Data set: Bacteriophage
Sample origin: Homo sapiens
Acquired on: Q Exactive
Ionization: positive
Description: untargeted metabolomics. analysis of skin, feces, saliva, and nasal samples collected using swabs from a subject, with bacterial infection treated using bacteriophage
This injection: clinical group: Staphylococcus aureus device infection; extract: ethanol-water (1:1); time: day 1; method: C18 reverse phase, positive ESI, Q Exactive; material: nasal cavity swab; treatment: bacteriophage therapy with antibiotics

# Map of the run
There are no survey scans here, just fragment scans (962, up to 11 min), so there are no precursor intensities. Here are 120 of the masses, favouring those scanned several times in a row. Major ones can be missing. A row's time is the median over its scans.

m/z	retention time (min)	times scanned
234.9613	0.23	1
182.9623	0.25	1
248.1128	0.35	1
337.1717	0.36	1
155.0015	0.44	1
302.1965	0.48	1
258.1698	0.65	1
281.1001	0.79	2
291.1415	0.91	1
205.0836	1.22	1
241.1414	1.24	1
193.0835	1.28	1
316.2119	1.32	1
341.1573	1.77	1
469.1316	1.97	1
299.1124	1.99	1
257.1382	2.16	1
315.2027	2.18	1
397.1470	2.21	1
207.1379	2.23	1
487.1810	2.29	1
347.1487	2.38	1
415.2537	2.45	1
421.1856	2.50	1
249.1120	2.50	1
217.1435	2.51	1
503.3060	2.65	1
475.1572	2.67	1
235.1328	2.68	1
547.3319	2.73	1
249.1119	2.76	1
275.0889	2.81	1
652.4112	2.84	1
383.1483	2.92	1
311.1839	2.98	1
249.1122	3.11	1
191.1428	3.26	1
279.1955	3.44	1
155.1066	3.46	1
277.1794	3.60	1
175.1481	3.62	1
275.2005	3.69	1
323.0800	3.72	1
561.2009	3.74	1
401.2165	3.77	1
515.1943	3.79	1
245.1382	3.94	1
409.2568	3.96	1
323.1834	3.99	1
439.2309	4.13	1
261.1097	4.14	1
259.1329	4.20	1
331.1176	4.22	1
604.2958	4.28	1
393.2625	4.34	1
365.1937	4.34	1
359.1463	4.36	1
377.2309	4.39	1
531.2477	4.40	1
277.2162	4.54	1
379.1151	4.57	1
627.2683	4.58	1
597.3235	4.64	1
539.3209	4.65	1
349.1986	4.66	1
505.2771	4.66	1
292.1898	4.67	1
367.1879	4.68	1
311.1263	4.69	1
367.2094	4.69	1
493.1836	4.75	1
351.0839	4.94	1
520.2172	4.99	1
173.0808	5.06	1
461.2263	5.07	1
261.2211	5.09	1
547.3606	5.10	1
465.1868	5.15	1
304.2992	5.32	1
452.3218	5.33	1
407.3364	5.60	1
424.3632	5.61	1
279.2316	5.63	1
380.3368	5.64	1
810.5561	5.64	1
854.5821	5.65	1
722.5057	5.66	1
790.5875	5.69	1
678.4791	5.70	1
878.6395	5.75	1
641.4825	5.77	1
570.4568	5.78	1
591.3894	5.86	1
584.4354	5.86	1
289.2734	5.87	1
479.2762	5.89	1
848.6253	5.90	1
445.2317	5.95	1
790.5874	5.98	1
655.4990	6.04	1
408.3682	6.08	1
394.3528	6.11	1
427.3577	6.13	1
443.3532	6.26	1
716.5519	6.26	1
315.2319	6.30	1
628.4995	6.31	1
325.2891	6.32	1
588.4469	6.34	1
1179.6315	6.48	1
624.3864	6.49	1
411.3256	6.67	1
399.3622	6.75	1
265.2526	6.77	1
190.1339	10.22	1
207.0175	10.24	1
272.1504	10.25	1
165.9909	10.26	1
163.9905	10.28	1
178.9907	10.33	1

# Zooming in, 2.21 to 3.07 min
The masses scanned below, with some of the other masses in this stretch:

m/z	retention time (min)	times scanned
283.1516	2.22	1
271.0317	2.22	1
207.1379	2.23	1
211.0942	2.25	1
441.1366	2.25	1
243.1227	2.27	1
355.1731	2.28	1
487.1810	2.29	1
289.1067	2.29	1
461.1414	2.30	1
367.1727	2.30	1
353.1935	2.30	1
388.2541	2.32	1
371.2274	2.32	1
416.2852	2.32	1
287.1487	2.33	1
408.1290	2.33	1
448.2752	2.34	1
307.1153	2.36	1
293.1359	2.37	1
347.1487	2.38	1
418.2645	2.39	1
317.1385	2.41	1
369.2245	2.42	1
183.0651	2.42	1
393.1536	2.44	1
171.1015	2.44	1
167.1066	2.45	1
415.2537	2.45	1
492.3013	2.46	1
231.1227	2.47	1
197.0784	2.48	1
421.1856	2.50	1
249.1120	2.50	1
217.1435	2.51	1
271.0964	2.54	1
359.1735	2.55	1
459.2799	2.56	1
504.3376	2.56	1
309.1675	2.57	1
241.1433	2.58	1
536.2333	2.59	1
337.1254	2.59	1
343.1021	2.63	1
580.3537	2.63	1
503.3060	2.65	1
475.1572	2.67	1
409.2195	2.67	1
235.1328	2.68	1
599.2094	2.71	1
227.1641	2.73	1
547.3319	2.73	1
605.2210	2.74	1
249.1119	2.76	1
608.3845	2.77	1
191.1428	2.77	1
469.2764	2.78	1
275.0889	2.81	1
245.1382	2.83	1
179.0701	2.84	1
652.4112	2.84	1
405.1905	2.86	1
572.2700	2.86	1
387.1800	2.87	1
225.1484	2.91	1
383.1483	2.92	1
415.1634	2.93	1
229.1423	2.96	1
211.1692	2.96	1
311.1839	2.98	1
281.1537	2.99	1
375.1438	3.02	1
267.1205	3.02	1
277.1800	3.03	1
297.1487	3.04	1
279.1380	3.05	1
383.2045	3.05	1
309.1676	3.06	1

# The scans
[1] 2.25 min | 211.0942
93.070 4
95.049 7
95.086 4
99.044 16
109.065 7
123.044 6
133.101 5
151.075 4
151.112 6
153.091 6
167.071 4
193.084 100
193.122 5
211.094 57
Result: Ion C9H16NaO4+, likely [M+Na]+ of C9H16O4; structure open. Estimated probability 0.76.
Chance of each structure for C9H16O4 [M+Na]+:
Azelaic acid, O=C(O)CCCCCCCC(=O)O: 31%
Eucommiol, OCCC1C(CO)=C(CO)CC1O: 5%
other: 64%
Annotated peaks:
93.070 C7H9+
95.049 C6H7O+
95.086 C7H11+ (loss of C2H5NaO4)
99.044 C5H7O2+ (loss of C4H9NaO2)
109.065 C7H9O+
123.044 C7H7O2+
151.075 C9H11O2+
153.091 C9H13O2+
193.084 C9H14NaO3+ (loss of H2O)
211.094 C9H16NaO4+ (precursor)

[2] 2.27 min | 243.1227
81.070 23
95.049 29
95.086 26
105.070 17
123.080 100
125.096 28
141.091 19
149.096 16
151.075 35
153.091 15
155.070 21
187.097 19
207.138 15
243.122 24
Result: The ion is C12H19O5+. Estimated probability 0.99.
Annotated peaks:
81.070 C6H9+ (loss of C6H10O5)
95.049 C6H7O+ (loss of C6H12O4)
95.086 C7H11+ (loss of C5H8O5)
105.070 C8H9+ (loss of C4H10O5)
123.080 C8H11O+ (loss of C4H8O4)
125.096 C8H13O+ (loss of C4H6O4)
141.091 C8H13O2+ (loss of C4H6O3)
149.096 C10H13O+ (loss of C2H6O4)
151.075 C9H11O2+ (loss of C3H8O3)
153.091 C9H13O2+ (loss of C3H6O3)
155.070 C8H11O3+ (loss of C4H8O2)
187.097 C9H15O4+ (loss of C3H4O)
243.122 C12H19O5+ (precursor)

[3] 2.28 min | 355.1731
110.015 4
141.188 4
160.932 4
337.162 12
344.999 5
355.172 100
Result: Tentative composition C16H28NaO7+. A better scan would help confirm this. Estimated probability 0.86.
Annotated peaks:
337.162 C16H26NaO6+ (loss of H2O)
355.172 C16H28NaO7+ (precursor)

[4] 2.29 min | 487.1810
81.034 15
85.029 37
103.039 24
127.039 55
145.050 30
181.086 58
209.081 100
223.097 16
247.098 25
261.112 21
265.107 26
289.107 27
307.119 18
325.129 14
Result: The ion is C22H31O12+. Estimated probability 0.98.
Annotated peaks:
81.034 C5H5O+
85.029 C4H5O2+
103.039 C4H7O3+
127.039 C6H7O3+
145.050 C6H9O4+
181.086 C10H13O3+
209.081 C11H13O4+
223.097 C12H15O4+
261.112 C15H17O4+
265.107 C14H17O5+
289.107 C16H17O5+ (loss of C6H14O7)
325.129 C16H21O7+ (loss of C6H10O5)

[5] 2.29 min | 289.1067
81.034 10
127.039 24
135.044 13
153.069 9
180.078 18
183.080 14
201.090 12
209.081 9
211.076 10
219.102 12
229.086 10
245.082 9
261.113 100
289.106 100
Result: Tentative composition C16H17O5+. Estimated probability 0.63.
Annotated peaks:
81.034 C5H5O+
127.039 C6H7O3+ (loss of C10H10O2)
135.044 C8H7O2+ (loss of C8H10O3)
153.069 C12H9+ (loss of C4H8O5)
180.078 C10H12O3+•
183.080 C13H11O+ (loss of C3H6O4)
201.090 C13H13O2+ (loss of C3H4O3)
209.081 C11H13O4+ (loss of C5H4O)
211.076 C14H11O2+ (loss of C2H6O3)
219.102 C13H15O3+ (loss of C3H2O2)
229.086 C14H13O3+ (loss of C2H4O2)
245.082 C14H13O4+ (loss of C2H4O)
261.113 C15H17O4+ (loss of CO)
289.106 C16H17O5+ (precursor)

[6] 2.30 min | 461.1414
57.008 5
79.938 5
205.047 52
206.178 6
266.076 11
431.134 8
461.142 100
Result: Ion C21H26NaO10+, likely [M+Na]+ of C21H26O10; structure open. Estimated probability 0.85.
Chance of each structure for C21H26O10 [M+Na]+:
COc1cc(C(=O)C(CO)Oc2c(OC)cc(C(O)C(O)CO)cc2OC)ccc1O (in silico): 23%
other: 77%
Annotated peaks:
205.047 C9H10NaO4+
266.076 C11H15NaO6+•
461.142 C21H26NaO10+ (precursor)

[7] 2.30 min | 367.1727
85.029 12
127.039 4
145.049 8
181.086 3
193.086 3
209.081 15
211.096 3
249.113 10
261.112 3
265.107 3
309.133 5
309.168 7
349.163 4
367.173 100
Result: Tentative composition C17H28NaO7+. A better scan would help confirm this. Estimated probability 0.80.
Chance of each structure for C17H28O7 [M+Na]+:
Monic acid A, CC(=CC(=O)O)CC1OCC(CC2OC2C(C)C(C)O)C(O)C1O: 17%
other: 83%
Annotated peaks:
85.029 C4H5O2+
127.039 C6H7O3+
145.049 C6H9O4+
181.086 C10H13O3+ (loss of C7H15NaO4)
193.086 C11H13O3+
209.081 C11H13O4+
211.096 C11H15O4+ (loss of C6H13NaO3)
249.113 C14H17O4+
261.112 C15H17O4+
265.107 C14H17O5+
349.163 C17H26NaO6+ (loss of H2O)
367.173 C17H28NaO7+ (precursor)

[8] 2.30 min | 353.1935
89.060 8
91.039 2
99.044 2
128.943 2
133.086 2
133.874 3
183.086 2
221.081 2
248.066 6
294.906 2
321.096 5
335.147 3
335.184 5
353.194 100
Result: Tentative composition C17H30NaO6+. This spectrum alone may not be enough to confirm it.

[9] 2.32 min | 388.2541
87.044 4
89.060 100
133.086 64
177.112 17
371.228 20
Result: C16H34O9, seen as [M+NH4]+; assigned to Octaethylene glycol, OCCOCCOCCOCCOCCOCCOCCOCCO. Estimated probability 0.91.
Chance of each structure for C16H34O9 [M+NH4]+:
Octaethylene glycol, OCCOCCOCCOCCOCCOCCOCCOCCO: 91%
other: 9%
Annotated peaks:
89.060 C4H9O2+ (piece *CCOCCO)
133.086 C6H13O3+ (piece *CCOCCOCCO)
177.112 C8H17O4+ (piece *CCOCCOCCOCCO)
371.228 C16H35O9+ (loss of NH3)

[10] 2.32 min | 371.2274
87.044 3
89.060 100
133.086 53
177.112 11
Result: Comes out with scan 9, and the two masses fit one molecule, C16H34O9, as [M+NH4]+ there and [M+H]+ here. The ion is then C16H35O9+.
Annotated peaks:
89.060 C4H9O2+
133.086 C6H13O3+
177.112 C8H17O4+ (loss of C8H18O5)

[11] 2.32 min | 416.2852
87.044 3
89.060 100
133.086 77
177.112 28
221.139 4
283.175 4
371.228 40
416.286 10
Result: Ion C18H42NO9+, likely [M+NH4]+ of C18H38O9; structure open. Estimated probability 0.84.
Chance of each structure for C18H38O9 [M+NH4]+:
3,6,9,12,15,18,21,24-octaoxahexacosan-1-ol, CCOCCOCCOCCOCCOCCOCCOCCOCCO: 41%
other: 59%
Annotated peaks:
89.060 C4H9O2+
133.086 C6H13O3+
177.112 C8H17O4+
371.228 C16H35O9+ (loss of C2H7N)
416.286 C18H42NO9+ (precursor)

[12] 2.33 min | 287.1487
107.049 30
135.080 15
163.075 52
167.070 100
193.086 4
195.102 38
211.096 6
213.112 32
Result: [M+H]+ of C14H22O6; best candidate, uncertain: COc1cc(CCCO)cc(OC)c1OC(CO)CO. Estimated probability 0.68.
Chance of each structure for C14H22O6 [M+H]+:
COc1cc(CCCO)cc(OC)c1OC(CO)CO: 68%
other: 32%
Annotated peaks:
107.049 C7H7O+ (loss of C7H16O5)
135.080 C9H11O+ (loss of C5H12O5)
167.070 C9H11O3+ (loss of C5H12O3)
195.102 C11H15O3+ (loss of C3H8O3)
211.096 C11H15O4+ (loss of C3H8O2)
213.112 C11H17O4+ (loss of C3H6O2)

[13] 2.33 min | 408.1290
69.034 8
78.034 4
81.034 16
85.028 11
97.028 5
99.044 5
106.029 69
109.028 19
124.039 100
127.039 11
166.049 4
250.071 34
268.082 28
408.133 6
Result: Level 3: related to the [M+H]+ ion of Poliothrysoside, O=C(OCC1OC(Oc2ccc(O)cc2CO)C(O)C(O)C1O)c1ccccc1, with +N -CH (+0.9952 Da). So [M+H]+ of C19H21NO9. The scaffold is a hypothesis.
Annotated peaks:
78.034 C5H4N+
81.034 C5H5O+
85.028 C4H5O2+
97.028 C5H5O2+
106.029 C6H4NO+
109.028 C6H5O2+
124.039 C6H6NO2+
127.039 C6H7O3+
166.049 C8H8NO3+
250.071 C12H12NO5+ (loss of C7H10O4)
268.082 C12H14NO6+ (loss of C7H8O3)
408.133 C19H22NO9+ (precursor)

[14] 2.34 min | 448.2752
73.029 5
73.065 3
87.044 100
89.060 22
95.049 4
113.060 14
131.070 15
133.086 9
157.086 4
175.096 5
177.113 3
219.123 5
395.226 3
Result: Tentative composition C18H42NO11+. Estimated probability 0.66.
Annotated peaks:
73.029 C3H5O2+
87.044 C4H7O2+
89.060 C4H9O2+
95.049 C6H7O+
113.060 C6H9O2+
131.070 C6H11O3+
133.086 C6H13O3+
175.096 C8H15O4+
219.123 C10H19O5+

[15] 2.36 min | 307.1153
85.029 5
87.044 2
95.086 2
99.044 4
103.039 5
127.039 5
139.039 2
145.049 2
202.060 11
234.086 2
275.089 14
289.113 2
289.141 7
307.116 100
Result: Tentative composition C14H20NaO6+. Estimated probability 0.65.
Annotated peaks:
85.029 C4H5O2+
87.044 C4H7O2+
95.086 C7H11+
99.044 C5H7O2+
103.039 C4H7O3+
127.039 C6H7O3+ (loss of C8H13NaO3)
139.039 C7H7O3+ (loss of C7H13NaO3)
145.049 C6H9O4+ (loss of C8H11NaO2)
202.060 C10H11NaO3+•
234.086 C11H15NaO4+•
275.089 C13H16NaO5+ (loss of CH4O)
307.116 C14H20NaO6+ (precursor)

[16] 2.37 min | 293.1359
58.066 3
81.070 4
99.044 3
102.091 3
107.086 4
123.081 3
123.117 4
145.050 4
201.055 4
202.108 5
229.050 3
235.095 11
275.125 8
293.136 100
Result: Tentative composition C14H22NaO5+. A better scan would help confirm this. Estimated probability 0.69.
Annotated peaks:
81.070 C6H9+
99.044 C5H7O2+ (loss of C9H15NaO3)
107.086 C8H11+ (loss of C6H11NaO5)
123.081 C8H11O+ (loss of C6H11NaO4)
123.117 C9H15+ (loss of C5H7NaO5)
145.050 C6H9O4+ (loss of C8H13NaO)
235.095 C11H16NaO4+ (loss of C3H6O)
275.125 C14H20NaO4+ (loss of H2O)
293.136 C14H22NaO5+ (precursor)

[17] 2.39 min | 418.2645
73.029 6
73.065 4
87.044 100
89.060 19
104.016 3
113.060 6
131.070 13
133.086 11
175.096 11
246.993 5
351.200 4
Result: Tentatively COC(O)COCCOCCOCCOCCOCCOCCOCCO or a related isomer (C17H36O10, [M+NH4]+). Estimated probability 0.50.
Chance of each structure for C17H36O10 [M+NH4]+:
COC(O)COCCOCCOCCOCCOCCOCCOCCO: 17%
other: 83%
Annotated peaks:
73.029 C3H5O2+
87.044 C4H7O2+
89.060 C4H9O2+
113.060 C6H9O2+
131.070 C6H11O3+
133.086 C6H13O3+
175.096 C8H15O4+

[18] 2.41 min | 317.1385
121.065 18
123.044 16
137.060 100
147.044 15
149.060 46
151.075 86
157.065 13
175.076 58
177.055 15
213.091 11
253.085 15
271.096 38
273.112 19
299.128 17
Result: The ion is C18H21O5+. Estimated probability 1.00.
Annotated peaks:
121.065 C8H9O+ (loss of C10H12O4)
123.044 C7H7O2+ (loss of C11H14O3)
137.060 C8H9O2+ (loss of C10H12O3)
147.044 C9H7O2+ (loss of C9H14O3)
149.060 C9H9O2+ (loss of C9H12O3)
151.075 C9H11O2+ (loss of C9H10O3)
157.065 C11H9O+ (loss of C7H12O4)
175.076 C11H11O2+ (loss of C7H10O3)
177.055 C10H9O3+ (loss of C8H12O2)
213.091 C14H13O2+ (loss of C4H8O3)
253.085 C16H13O3+
271.096 C16H15O4+ (loss of C2H6O)
273.112 C16H17O4+ (loss of C2H4O)
299.128 C18H19O4+ (loss of H2O)

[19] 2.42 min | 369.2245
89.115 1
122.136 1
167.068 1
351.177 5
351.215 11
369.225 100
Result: Ion C18H34NaO6+, likely [M+Na]+ of C18H34O6; structure open. Estimated probability 0.98.
Chance of each structure for C18H34O6 [M+Na]+:
Phloionic acid, O=C(O)CCCCCCCC(O)C(O)CCCCCCCC(=O)O: 14%
13-(2,3-dihydroxycyclopentyl)-6,7-dihydroxytridecanoic acid, O=C(O)CCCCC(O)C(O)CCCCCCC1CCC(O)C1O: 3%
other: 83%
Annotated peaks:
167.068 C7H12NaO3+
351.215 C18H32NaO5+ (loss of H2O)
369.225 C18H34NaO6+ (precursor)

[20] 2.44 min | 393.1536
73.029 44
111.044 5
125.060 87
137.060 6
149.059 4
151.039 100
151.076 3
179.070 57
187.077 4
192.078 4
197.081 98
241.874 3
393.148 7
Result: The ion is C20H25O8+. Estimated probability 1.00.
Annotated peaks:
73.029 C3H5O2+
111.044 C6H7O2+
125.060 C7H9O2+
137.060 C8H9O2+
149.059 C9H9O2+
151.039 C8H7O3+
179.070 C10H11O3+
197.081 C10H13O4+ (loss of C10H12O4)

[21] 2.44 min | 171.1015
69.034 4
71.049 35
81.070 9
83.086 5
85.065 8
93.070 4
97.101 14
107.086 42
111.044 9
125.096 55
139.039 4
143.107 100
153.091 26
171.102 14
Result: The ion is C9H15O3+. Estimated probability 1.00.
Annotated peaks:
69.034 C4H5O+ (loss of C5H10O2)
71.049 C4H7O+ (loss of C5H8O2)
81.070 C6H9+ (loss of C3H6O3)
83.086 C6H11+ (loss of C3H4O3)
85.065 C5H9O+ (loss of C4H6O2)
97.101 C7H13+ (loss of C2H2O3)
107.086 C8H11+ (loss of CH2O2 + H2O)
111.044 C6H7O2+ (loss of C3H8O)
125.096 C8H13O+ (loss of CH2O2)
143.107 C8H15O2+ (loss of CO)
153.091 C9H13O2+ (loss of H2O)
171.102 C9H15O3+ (precursor)

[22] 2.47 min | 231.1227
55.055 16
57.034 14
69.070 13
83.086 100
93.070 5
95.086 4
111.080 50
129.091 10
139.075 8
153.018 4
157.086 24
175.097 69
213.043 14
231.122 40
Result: The ion is C11H19O5+. Estimated probability 0.99.
Chance of each structure for C11H18O5 [M+H]+:
8-(oxiran-2-ylmethoxy)-8-oxooctanoic acid, O=C(O)CCCCCCC(=O)OCC1CO1: 24%
O=C1CCCCCCC(=O)OC(CO)CO1 (in silico): 3%
other: 73%
Annotated peaks:
55.055 C4H7+ (loss of C7H12O5)
57.034 C3H5O+ (loss of C8H14O4)
69.070 C5H9+ (loss of C6H10O5)
83.086 C6H11+ (loss of C5H8O5)
93.070 C7H9+ (loss of C4H10O5)
111.080 C7H11O+ (loss of C4H8O4)
129.091 C7H13O2+ (loss of C4H6O3)
139.075 C8H11O2+ (loss of C3H8O3)
157.086 C8H13O3+ (loss of C3H6O2)
175.097 C8H15O4+ (loss of C3H4O)
231.122 C11H19O5+ (precursor)

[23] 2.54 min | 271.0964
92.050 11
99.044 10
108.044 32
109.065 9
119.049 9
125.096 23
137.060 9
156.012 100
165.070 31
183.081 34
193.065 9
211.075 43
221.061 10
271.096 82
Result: Ion C16H15O4+, likely [M+H]+ of C16H14O4; structure open.

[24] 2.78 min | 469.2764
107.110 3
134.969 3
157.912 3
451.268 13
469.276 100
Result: Tentative composition C21H37N6O6+.

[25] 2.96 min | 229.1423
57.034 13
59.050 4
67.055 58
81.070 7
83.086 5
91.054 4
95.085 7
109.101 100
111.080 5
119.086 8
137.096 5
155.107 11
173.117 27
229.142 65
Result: Ion C12H21O4+, likely [M+H]+ of C12H20O4; structure open. Estimated probability 0.96.
Annotated peaks:
57.034 C3H5O+ (loss of C9H16O3)
59.050 C3H7O+ (loss of C9H14O3)
67.055 C5H7+ (loss of C7H14O4)
81.070 C6H9+ (loss of C6H12O4)
83.086 C6H11+ (loss of C6H10O4)
91.054 C7H7+
95.085 C7H11+ (loss of C5H10O4)
109.101 C8H13+ (loss of C4H8O4)
111.080 C7H11O+ (loss of C5H10O3)
119.086 C9H11+
137.096 C9H13O+ (loss of C3H8O3)
155.107 C9H15O2+ (loss of C3H6O2)
173.117 C9H17O3+ (loss of C3H4O)
229.142 C12H21O4+ (precursor)

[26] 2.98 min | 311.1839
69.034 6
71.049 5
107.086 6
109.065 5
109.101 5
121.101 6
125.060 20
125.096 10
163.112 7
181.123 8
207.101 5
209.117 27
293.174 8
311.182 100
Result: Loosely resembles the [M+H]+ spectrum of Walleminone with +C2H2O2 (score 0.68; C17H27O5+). Precursor loses H2O to 293.174. By mass alone: 163.112 C11H15O+, 125.096 C8H13O+, 125.060 C7H9O2+, 121.101 C9H13+, 109.101 C8H13+, 109.065 C7H9O+, 107.086 C8H11+, 71.049 C4H7O+, 69.034 C4H5O+.

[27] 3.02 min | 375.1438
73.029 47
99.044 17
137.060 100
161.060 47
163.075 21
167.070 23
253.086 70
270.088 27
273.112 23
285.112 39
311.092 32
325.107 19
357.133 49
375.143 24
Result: The ion is C20H23O7+. Estimated probability 0.99.
Annotated peaks:
73.029 C3H5O2+
99.044 C5H7O2+
137.060 C8H9O2+
161.060 C10H9O2+
163.075 C10H11O2+
167.070 C9H11O3+
253.086 C16H13O3+ (loss of C4H10O4)
270.088 C16H14O4+•
273.112 C16H17O4+ (loss of C4H6O3)
285.112 C17H17O4+ (loss of C3H6O3)
311.092 C18H15O5+
325.107 C19H17O5+
357.133 C20H21O6+ (loss of H2O)
375.143 C20H23O7+ (precursor)

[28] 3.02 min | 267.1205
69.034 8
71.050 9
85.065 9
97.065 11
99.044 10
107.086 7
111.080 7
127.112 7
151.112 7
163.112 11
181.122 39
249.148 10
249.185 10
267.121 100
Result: The ion is C12H20NaO5+. Another ion of the same compound would help confirm this. Estimated probability 0.95.
Annotated peaks:
69.034 C4H5O+ (loss of C8H15NaO4)
71.050 C4H7O+ (loss of C8H13NaO4)
85.065 C5H9O+ (loss of C7H11NaO4)
97.065 C6H9O+ (loss of C6H11NaO4)
99.044 C5H7O2+ (loss of C7H13NaO3)
107.086 C8H11+ (loss of C4H9NaO5)
111.080 C7H11O+ (loss of C5H9NaO4)
127.112 C8H15O+ (loss of C4H5NaO4)
151.112 C10H15O+ (loss of C2H5NaO4)
163.112 C11H15O+
181.122 C11H17O2+ (loss of CH3NaO3)
267.121 C12H20NaO5+ (precursor)

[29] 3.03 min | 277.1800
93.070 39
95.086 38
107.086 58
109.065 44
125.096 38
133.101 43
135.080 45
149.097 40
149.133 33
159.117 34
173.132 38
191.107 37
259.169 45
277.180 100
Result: The ion is C17H25O3+. Estimated probability 1.00.
Annotated peaks:
93.070 C7H9+ (loss of C10H16O3)
95.086 C7H11+ (loss of C10H14O3)
107.086 C8H11+ (loss of C9H14O3)
109.065 C7H9O+ (loss of C10H16O2)
125.096 C8H13O+ (loss of C9H12O2)
133.101 C10H13+ (loss of C7H12O3)
135.080 C9H11O+ (loss of C8H14O2)
149.097 C10H13O+ (loss of C7H12O2)
149.133 C11H17+ (loss of C6H8O3)
159.117 C12H15+ (loss of C5H10O3)
173.132 C13H17+ (loss of C4H8O3)
191.107 C12H15O2+ (loss of C5H10O)
259.169 C17H23O2+ (loss of H2O)
277.180 C17H25O3+ (precursor)

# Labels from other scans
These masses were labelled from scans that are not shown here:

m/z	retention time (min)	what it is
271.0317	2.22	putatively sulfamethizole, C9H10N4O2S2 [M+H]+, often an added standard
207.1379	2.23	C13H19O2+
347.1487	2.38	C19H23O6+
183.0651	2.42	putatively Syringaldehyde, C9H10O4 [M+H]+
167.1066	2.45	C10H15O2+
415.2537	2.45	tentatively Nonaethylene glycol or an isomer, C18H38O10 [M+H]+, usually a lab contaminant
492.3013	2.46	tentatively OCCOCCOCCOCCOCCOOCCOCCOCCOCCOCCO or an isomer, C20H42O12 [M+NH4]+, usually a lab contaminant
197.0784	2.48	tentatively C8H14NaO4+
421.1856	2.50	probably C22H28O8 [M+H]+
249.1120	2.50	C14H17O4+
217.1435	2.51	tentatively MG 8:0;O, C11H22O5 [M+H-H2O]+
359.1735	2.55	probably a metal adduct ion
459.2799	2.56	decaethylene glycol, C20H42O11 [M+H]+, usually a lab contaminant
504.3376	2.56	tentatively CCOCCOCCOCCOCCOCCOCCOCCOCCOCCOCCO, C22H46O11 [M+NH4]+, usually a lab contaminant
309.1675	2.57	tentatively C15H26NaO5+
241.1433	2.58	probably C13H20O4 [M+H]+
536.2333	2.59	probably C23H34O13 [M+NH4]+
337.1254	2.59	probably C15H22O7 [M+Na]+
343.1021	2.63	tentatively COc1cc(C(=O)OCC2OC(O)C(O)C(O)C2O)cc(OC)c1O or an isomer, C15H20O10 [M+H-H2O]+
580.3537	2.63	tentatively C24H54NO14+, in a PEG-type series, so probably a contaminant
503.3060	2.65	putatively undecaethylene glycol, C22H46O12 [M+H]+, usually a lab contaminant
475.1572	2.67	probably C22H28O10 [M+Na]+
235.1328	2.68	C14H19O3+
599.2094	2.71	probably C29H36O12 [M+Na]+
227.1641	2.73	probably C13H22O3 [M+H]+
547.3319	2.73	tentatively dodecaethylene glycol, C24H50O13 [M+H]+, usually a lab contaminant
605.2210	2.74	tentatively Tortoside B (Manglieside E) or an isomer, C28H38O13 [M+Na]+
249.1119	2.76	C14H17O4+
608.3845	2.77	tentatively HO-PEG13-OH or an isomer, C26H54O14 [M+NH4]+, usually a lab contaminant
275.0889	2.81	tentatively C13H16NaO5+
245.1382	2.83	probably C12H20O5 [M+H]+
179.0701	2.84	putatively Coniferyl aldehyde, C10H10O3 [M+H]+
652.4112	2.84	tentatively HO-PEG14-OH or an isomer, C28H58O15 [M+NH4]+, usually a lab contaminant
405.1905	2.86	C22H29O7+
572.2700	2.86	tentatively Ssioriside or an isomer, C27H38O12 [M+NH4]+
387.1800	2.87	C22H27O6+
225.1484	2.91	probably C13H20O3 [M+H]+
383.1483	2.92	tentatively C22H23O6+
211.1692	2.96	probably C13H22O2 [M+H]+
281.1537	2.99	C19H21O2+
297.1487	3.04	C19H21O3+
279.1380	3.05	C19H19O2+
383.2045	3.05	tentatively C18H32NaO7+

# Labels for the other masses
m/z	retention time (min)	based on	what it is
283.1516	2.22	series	probably a PEG-type polymer or detergent, in a series 44.026 Da apart in neutral mass
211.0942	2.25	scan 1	probably C9H16O4 [M+Na]+
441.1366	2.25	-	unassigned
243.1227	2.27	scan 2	C12H19O5+
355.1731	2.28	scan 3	tentatively C16H28NaO7+
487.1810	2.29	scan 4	C22H31O12+
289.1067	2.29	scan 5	tentatively C16H17O5+
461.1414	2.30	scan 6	probably C21H26O10 [M+Na]+
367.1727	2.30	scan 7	tentatively C17H28NaO7+
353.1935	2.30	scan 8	tentatively C17H30NaO6+
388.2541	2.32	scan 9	Octaethylene glycol, C16H34O9 [M+NH4]+, usually a lab contaminant
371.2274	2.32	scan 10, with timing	probably [M+H]+ of the molecule that gives 388.2541 (Octaethylene glycol), usually a lab contaminant
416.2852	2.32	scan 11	probably C18H38O9 [M+NH4]+
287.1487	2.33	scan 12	tentatively COc1cc(CCCO)cc(OC)c1OC(CO)CO, C14H22O6 [M+H]+
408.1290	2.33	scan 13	probably C19H21NO9 [M+H]+
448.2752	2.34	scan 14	tentatively C18H42NO11+, in a PEG-type series, so probably a contaminant
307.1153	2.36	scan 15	tentatively C14H20NaO6+
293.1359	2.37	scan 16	tentatively C14H22NaO5+
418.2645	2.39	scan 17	tentatively COC(O)COCCOCCOCCOCCOCCOCCOCCO or an isomer, C17H36O10 [M+NH4]+, usually a lab contaminant
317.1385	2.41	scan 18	C18H21O5+
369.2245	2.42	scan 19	probably C18H34O6 [M+Na]+
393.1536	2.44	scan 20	C20H25O8+
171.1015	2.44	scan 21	C9H15O3+
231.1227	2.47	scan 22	C11H19O5+
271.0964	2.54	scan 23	probably C16H14O4 [M+H]+
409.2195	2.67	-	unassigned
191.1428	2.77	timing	probably [M+H-2H2O]+ of the molecule that gives 227.1641 (C13H22O3)
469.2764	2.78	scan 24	tentatively C21H37N6O6+
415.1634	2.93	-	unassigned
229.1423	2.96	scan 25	probably C12H20O4 [M+H]+
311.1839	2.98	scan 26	unassigned
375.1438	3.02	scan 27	C20H23O7+
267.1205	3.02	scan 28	probably C12H20NaO5+
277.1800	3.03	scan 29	C17H25O3+
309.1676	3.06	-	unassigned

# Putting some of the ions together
- At 2.32 min, 2 masses probably come from one molecule, Octaethylene glycol (C16H34O9), usually a lab contaminant: 388.2541 [M+NH4]+ and 371.2274 [M+H]+.
- At 2.73 min, 2 masses probably come from one molecule, C13H22O3: 227.1641 [M+H]+ and 191.1428 [M+H-2H2O]+.